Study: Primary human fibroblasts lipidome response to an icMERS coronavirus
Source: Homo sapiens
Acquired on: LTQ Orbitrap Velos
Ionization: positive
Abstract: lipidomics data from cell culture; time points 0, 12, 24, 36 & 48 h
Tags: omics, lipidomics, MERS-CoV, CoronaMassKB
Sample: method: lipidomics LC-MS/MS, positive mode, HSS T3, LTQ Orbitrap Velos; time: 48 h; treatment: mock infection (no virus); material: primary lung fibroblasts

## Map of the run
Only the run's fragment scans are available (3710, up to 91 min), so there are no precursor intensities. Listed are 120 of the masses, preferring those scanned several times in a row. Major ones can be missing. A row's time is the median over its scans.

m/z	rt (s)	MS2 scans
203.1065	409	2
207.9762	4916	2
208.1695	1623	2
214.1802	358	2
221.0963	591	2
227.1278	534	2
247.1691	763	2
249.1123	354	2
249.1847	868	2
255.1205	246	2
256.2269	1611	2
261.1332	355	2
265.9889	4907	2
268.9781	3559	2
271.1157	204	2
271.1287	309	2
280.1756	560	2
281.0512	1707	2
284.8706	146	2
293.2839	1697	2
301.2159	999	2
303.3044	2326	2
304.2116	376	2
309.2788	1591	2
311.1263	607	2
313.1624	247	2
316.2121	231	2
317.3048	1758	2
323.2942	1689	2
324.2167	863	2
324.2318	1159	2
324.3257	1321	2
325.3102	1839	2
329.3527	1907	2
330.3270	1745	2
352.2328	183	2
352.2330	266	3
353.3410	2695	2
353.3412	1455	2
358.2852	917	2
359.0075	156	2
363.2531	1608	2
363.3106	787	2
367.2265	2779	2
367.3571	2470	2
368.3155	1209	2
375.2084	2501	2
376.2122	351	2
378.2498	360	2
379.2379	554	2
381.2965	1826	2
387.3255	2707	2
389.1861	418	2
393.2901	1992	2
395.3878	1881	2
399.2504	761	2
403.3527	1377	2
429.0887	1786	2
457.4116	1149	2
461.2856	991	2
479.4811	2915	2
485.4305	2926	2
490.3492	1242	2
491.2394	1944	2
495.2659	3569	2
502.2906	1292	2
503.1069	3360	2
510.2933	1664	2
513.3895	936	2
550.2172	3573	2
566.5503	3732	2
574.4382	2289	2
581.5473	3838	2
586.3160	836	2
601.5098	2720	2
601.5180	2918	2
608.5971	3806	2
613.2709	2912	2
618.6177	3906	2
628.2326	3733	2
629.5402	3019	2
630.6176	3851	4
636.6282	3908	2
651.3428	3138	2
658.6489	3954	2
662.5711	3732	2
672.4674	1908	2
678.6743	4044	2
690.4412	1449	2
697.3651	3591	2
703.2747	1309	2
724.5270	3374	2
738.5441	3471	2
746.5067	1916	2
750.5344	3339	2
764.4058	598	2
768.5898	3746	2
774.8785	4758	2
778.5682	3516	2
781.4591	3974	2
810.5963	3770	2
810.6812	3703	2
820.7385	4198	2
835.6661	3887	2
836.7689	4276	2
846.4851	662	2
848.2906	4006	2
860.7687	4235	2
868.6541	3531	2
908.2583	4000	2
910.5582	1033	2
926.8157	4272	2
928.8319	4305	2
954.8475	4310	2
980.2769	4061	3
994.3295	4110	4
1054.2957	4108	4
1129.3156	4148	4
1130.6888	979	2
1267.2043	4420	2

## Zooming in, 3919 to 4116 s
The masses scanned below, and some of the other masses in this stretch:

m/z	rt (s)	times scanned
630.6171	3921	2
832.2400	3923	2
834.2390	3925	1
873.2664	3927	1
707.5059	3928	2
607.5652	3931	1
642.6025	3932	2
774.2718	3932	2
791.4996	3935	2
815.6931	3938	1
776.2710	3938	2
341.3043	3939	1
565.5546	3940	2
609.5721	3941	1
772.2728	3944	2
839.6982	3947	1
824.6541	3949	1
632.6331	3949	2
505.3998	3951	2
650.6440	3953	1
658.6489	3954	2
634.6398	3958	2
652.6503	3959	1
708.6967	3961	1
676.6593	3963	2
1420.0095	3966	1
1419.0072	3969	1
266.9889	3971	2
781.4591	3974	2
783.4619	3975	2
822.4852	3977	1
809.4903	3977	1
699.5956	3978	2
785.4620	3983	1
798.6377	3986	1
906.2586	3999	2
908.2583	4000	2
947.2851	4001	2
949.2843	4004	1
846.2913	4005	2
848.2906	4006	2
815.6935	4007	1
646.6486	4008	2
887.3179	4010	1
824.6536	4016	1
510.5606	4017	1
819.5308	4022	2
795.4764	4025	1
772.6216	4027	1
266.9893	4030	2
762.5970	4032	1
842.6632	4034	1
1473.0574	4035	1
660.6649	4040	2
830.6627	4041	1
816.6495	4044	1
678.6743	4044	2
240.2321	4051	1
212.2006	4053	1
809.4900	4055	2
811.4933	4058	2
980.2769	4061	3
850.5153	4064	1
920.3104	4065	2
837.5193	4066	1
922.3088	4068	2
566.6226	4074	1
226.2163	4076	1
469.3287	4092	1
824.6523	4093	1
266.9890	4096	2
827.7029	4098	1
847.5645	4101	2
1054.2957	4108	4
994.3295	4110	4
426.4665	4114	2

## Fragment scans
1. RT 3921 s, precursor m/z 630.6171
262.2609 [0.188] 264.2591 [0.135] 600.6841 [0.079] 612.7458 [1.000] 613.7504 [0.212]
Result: Likely inorganic or metal-containing ion.

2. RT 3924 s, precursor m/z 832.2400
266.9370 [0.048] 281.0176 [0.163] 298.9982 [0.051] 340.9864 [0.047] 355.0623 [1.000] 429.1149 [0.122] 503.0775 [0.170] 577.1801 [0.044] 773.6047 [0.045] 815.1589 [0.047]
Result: Likely siloxane background ion. This scan alone may not settle the call.

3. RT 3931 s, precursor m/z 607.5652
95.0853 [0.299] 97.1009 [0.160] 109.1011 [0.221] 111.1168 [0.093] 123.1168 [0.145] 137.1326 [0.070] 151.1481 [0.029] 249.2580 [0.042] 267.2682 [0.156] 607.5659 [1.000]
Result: Ion formula C39H75O4+; adduct and structure open. Class: Glycerolipids.
Assigned peaks: m/z 95.0853 C7H11+ | m/z 97.1009 C7H13+ | m/z 109.1011 C8H13+ | m/z 111.1168 C8H15+ | m/z 123.1168 C9H15+ | m/z 137.1326 C10H17+ | m/z 151.1481 C11H19+ | m/z 249.2580 C18H33+ | m/z 267.2682 C18H35O+ | m/z 607.5659 precursor

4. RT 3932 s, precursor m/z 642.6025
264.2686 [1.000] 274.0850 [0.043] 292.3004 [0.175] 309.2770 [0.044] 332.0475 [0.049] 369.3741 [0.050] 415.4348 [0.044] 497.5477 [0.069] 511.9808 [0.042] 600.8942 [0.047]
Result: Probably Cer 39:0;O4, C39H79NO5, as [M+H]+.
Assigned peaks: m/z 264.2686 C18H34N+ | m/z 292.3004 C20H38N+

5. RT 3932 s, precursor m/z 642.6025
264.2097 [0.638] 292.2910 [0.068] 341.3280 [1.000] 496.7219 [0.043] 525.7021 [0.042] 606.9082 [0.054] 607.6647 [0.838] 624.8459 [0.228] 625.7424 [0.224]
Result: Tentative composition C39H80NO5+.

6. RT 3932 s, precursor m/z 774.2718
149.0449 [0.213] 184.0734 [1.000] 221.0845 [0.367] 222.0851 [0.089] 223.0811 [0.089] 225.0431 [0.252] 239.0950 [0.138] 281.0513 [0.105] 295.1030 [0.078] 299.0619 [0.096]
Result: Likely siloxane background ion.

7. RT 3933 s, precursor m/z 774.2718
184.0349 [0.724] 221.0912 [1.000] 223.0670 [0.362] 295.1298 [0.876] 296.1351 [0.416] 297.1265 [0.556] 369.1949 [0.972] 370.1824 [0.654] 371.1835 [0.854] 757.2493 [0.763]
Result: Likely siloxane background ion. This scan alone may not settle the call.

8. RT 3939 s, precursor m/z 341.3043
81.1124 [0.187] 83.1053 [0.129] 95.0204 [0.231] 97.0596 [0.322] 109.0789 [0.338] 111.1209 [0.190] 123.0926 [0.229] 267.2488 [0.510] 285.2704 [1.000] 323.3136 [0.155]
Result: Ion formula C21H41O3+; adduct and structure open. This scan alone may not settle the call. Much of the strong signal is not assigned to this ion.

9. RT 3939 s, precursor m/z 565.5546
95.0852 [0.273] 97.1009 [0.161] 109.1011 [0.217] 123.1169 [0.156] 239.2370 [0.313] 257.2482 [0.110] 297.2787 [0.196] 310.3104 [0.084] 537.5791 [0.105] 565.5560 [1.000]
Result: Tentative composition C37H73O3+. This ion alone may not settle the call.
Assigned peaks: m/z 95.0852 C7H11+ | m/z 97.1009 C7H13+ | m/z 109.1011 C8H13+ | m/z 123.1169 C9H15+ | m/z 239.2370 C16H31O+ | m/z 257.2482 C16H33O2+ | m/z 297.2787 C19H37O2+ | m/z 565.5560 precursor

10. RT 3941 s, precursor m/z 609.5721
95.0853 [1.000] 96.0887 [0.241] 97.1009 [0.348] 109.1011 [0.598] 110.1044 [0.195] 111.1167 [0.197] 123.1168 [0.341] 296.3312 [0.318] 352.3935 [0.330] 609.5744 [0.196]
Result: By mass alone: 123.1168 C9H15+, 111.1167 C8H15+, 109.1011 C8H13+, 97.1009 C7H13+, 95.0853 C7H11+. Formula candidates: C41H73N2O+ 0.24. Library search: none.

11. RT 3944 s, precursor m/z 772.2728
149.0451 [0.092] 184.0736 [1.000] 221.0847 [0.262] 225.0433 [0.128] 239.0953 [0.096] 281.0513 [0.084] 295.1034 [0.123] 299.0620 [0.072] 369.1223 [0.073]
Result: Likely siloxane background ion. This scan alone may not settle the call.

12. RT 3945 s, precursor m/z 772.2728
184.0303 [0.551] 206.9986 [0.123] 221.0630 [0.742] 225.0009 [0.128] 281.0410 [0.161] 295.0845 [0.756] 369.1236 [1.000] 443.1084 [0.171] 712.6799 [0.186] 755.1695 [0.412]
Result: Likely siloxane background ion. This scan alone may not settle the call.

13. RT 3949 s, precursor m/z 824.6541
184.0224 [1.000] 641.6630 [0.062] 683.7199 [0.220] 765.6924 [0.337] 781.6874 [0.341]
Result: Tentative composition C48H91NO7P+. This scan alone may not settle the call.

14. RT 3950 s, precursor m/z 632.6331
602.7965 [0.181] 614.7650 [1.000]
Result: Ion formula C42H82NO2+; adduct and structure open. This scan alone may not settle the call. Much of the strong signal is not assigned to this ion.

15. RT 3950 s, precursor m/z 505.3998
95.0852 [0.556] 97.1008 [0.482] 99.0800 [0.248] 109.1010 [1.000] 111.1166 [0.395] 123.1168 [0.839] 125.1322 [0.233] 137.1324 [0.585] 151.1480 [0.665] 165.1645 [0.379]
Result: By mass alone: 151.1480 C11H19+, 137.1324 C10H17+, 125.1322 C9H17+, 123.1168 C9H15+, 111.1166 C8H15+, 109.1010 C8H13+, 97.1008 C7H13+, 95.0852 C7H11+. No formula scored well. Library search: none.

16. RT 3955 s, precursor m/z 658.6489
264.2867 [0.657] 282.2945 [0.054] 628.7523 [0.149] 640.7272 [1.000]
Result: Ion formula C44H84NO2+; adduct and structure open. This scan alone may not settle the call. Much of the strong signal is not assigned to this ion.

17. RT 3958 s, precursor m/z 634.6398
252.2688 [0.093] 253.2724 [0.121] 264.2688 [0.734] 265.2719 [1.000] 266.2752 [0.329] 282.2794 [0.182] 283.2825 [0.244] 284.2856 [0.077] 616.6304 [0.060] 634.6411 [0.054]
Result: Tentative composition C42H82NO2+. The selected precursor is its M+2 isotope peak.

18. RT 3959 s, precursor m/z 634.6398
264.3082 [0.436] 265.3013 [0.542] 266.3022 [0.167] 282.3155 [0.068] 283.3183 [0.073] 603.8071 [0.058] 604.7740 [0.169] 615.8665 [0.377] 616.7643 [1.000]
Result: Likely inorganic or metal-containing ion. This scan alone may not settle the call.

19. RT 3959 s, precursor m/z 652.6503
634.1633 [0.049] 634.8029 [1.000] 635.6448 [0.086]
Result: Likely inorganic or metal-containing ion. This scan alone may not settle the call.

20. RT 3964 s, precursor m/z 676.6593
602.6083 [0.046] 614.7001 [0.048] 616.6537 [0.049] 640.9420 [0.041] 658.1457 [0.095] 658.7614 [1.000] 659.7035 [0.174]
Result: Tentative composition C44H86NO3+. This ion alone may not settle the call.

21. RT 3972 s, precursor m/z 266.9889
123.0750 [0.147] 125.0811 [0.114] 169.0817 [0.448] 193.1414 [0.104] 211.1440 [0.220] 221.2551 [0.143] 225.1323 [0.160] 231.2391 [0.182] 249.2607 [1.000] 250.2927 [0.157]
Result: Likely inorganic or metal-containing ion. This scan alone may not settle the call.

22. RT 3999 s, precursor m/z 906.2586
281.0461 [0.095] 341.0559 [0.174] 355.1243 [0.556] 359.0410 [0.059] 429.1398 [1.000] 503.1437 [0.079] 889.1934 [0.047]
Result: Likely siloxane background ion. This scan alone may not settle the call.

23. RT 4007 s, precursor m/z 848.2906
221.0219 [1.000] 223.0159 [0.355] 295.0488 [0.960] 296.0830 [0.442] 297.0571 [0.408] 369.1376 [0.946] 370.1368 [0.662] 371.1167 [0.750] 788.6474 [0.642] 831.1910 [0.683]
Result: Likely siloxane background ion. This scan alone may not settle the call.

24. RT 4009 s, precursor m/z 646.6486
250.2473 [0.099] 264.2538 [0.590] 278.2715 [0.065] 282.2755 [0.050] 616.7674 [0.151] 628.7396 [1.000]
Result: Tentative composition C43H84NO2+. Much of the strong signal is not assigned to this ion.

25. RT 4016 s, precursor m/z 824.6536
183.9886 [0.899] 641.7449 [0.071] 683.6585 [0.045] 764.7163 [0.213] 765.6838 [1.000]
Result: Tentative composition C48H91NO7P+. This scan alone may not settle the call.

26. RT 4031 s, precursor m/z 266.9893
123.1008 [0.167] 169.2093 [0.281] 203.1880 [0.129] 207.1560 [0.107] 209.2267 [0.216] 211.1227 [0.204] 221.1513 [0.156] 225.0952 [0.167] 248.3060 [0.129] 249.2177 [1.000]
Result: Likely inorganic or metal-containing ion. This scan alone may not settle the call.

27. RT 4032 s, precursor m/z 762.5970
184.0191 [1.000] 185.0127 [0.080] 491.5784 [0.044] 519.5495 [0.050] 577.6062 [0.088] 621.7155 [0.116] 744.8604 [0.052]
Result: Tentative composition C42H85NO8P+. This scan alone may not settle the call. Much of the strong signal is not assigned to this ion.

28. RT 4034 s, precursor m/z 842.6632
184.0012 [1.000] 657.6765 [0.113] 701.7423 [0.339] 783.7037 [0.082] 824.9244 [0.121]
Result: Tentative composition C48H93NO8P+.
Assigned peaks: m/z 184.0012 C3H7NO6P+

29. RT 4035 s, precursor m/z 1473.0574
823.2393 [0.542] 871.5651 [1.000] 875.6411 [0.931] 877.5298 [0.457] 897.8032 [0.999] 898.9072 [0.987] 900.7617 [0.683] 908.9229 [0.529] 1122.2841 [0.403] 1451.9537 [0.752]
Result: Tentative composition C81H152NO17P2+. This scan alone may not settle the call. Much of the strong signal is not assigned to this ion.

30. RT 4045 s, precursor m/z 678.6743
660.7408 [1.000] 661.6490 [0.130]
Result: Tentative composition C44H88NO3+. This scan alone may not settle the call. Much of the strong signal is not assigned to this ion.

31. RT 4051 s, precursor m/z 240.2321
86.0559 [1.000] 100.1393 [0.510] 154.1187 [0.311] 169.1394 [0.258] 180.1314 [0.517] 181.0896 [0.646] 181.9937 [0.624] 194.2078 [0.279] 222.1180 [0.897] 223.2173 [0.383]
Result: Tentative composition C15H30NO+. Much of the strong signal is not assigned to this ion.

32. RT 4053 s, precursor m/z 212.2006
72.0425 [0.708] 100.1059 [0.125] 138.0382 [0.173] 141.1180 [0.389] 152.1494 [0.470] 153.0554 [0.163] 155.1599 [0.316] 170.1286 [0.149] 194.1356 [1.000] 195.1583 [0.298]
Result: Tentative composition C13H26NO+. Much of the strong signal is not assigned to this ion.

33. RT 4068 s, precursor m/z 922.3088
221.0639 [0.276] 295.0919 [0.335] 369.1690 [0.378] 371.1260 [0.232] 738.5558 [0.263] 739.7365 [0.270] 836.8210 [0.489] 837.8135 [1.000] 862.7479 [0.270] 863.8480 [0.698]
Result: Likely siloxane background ion. This scan alone may not settle the call.

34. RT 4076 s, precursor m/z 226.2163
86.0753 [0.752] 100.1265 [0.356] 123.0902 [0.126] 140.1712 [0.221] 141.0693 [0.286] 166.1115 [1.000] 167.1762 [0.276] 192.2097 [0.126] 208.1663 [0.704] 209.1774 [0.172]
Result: No formula scored well. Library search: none.

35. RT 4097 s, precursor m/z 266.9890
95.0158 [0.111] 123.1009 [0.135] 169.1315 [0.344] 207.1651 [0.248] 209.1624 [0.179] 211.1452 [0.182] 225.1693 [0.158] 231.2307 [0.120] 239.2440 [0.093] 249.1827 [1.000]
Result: Likely inorganic or metal-containing ion. This scan alone may not settle the call.

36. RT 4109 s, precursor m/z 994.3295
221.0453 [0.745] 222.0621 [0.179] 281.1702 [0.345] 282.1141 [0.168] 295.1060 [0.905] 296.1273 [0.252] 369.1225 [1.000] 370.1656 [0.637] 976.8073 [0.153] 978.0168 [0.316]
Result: Likely siloxane background ion. This scan alone may not settle the call.

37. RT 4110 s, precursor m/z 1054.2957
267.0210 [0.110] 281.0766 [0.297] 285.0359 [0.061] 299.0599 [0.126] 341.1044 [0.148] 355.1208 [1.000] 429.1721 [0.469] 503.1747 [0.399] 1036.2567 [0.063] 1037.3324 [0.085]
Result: Likely siloxane background ion. This scan alone may not settle the call.

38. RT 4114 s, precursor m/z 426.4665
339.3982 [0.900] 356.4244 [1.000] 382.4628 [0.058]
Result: Ion formula C28H60NO+; adduct and structure open. This scan alone may not settle the call.

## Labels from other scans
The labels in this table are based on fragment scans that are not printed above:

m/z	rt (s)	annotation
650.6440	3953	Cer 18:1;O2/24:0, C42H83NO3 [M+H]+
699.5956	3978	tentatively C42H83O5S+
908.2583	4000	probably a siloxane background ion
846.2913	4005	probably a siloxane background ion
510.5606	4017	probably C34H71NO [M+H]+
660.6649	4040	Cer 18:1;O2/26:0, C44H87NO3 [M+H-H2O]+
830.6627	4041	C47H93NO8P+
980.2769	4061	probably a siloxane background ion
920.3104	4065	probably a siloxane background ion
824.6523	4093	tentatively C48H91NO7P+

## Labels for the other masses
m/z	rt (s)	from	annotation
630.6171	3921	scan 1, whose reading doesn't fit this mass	not assigned
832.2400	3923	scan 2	probably a siloxane background ion
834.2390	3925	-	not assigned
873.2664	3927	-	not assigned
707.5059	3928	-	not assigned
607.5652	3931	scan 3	C39H75O4+
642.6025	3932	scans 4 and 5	likely Cer 39:0;O4, C39H79NO5 [M+H]+
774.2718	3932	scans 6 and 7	probably a siloxane background ion
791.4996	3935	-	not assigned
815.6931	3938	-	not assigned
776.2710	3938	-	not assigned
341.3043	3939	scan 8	probably C21H41O3+ (the spectrum may be mixed)
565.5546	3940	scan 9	tentatively C37H73O3+
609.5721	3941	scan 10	not assigned
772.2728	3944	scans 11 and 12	probably a siloxane background ion
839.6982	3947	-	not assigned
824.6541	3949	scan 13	tentatively C48H91NO7P+
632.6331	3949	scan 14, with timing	probably [M+H-H2O]+ of the molecule that gives 650.6440 (Cer 18:1;O2/24:0)
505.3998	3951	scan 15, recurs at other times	not assigned (perhaps background, or a peak's tail)
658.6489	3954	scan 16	probably C44H84NO2+ (the spectrum may be mixed)
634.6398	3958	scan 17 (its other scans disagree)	perhaps an isotope peak of C42H82NO2+
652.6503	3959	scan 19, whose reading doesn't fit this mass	not assigned
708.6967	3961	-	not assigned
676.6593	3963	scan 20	tentatively C44H86NO3+
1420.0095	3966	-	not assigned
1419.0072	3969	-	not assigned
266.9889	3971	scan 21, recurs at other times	probably an inorganic or metal-containing ion (perhaps background, or a peak's tail)
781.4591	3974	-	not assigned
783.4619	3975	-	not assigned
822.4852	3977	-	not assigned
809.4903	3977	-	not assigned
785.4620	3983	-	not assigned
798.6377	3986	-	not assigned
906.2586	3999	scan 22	probably a siloxane background ion
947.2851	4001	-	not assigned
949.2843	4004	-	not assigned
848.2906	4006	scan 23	probably a siloxane background ion
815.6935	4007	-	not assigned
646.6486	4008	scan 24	tentatively C43H84NO2+ (the spectrum may be mixed)
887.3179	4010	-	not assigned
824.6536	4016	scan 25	tentatively C48H91NO7P+
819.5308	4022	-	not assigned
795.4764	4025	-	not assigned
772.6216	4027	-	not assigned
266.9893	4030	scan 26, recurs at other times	probably an inorganic or metal-containing ion (perhaps background, or a peak's tail)
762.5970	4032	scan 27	tentatively C42H85NO8P+ (the spectrum may be mixed)
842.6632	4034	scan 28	tentatively C48H93NO8P+
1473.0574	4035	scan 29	tentatively C81H152NO17P2+ (the spectrum may be mixed)
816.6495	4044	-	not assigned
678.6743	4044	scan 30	tentatively C44H88NO3+ (the spectrum may be mixed)
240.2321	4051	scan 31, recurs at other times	tentatively C15H30NO+ (the spectrum may be mixed) (perhaps background, or a peak's tail)
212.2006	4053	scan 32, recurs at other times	tentatively C13H26NO+ (the spectrum may be mixed) (perhaps background, or a peak's tail)
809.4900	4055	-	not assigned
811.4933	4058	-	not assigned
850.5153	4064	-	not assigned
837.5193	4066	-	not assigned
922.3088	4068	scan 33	probably a siloxane background ion
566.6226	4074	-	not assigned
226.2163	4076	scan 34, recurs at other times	not assigned (perhaps background, or a peak's tail)
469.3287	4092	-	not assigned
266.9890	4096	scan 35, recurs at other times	probably an inorganic or metal-containing ion (perhaps background, or a peak's tail)
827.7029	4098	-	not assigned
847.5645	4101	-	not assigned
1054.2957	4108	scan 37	probably a siloxane background ion
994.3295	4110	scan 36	probably a siloxane background ion
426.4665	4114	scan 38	probably C28H60NO+

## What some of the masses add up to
- At 3953 s, 2 masses probably come from one molecule, Cer 18:1;O2/24:0 (C42H83NO3): 650.6440 [M+H]+ and 632.6331 [M+H-H2O]+.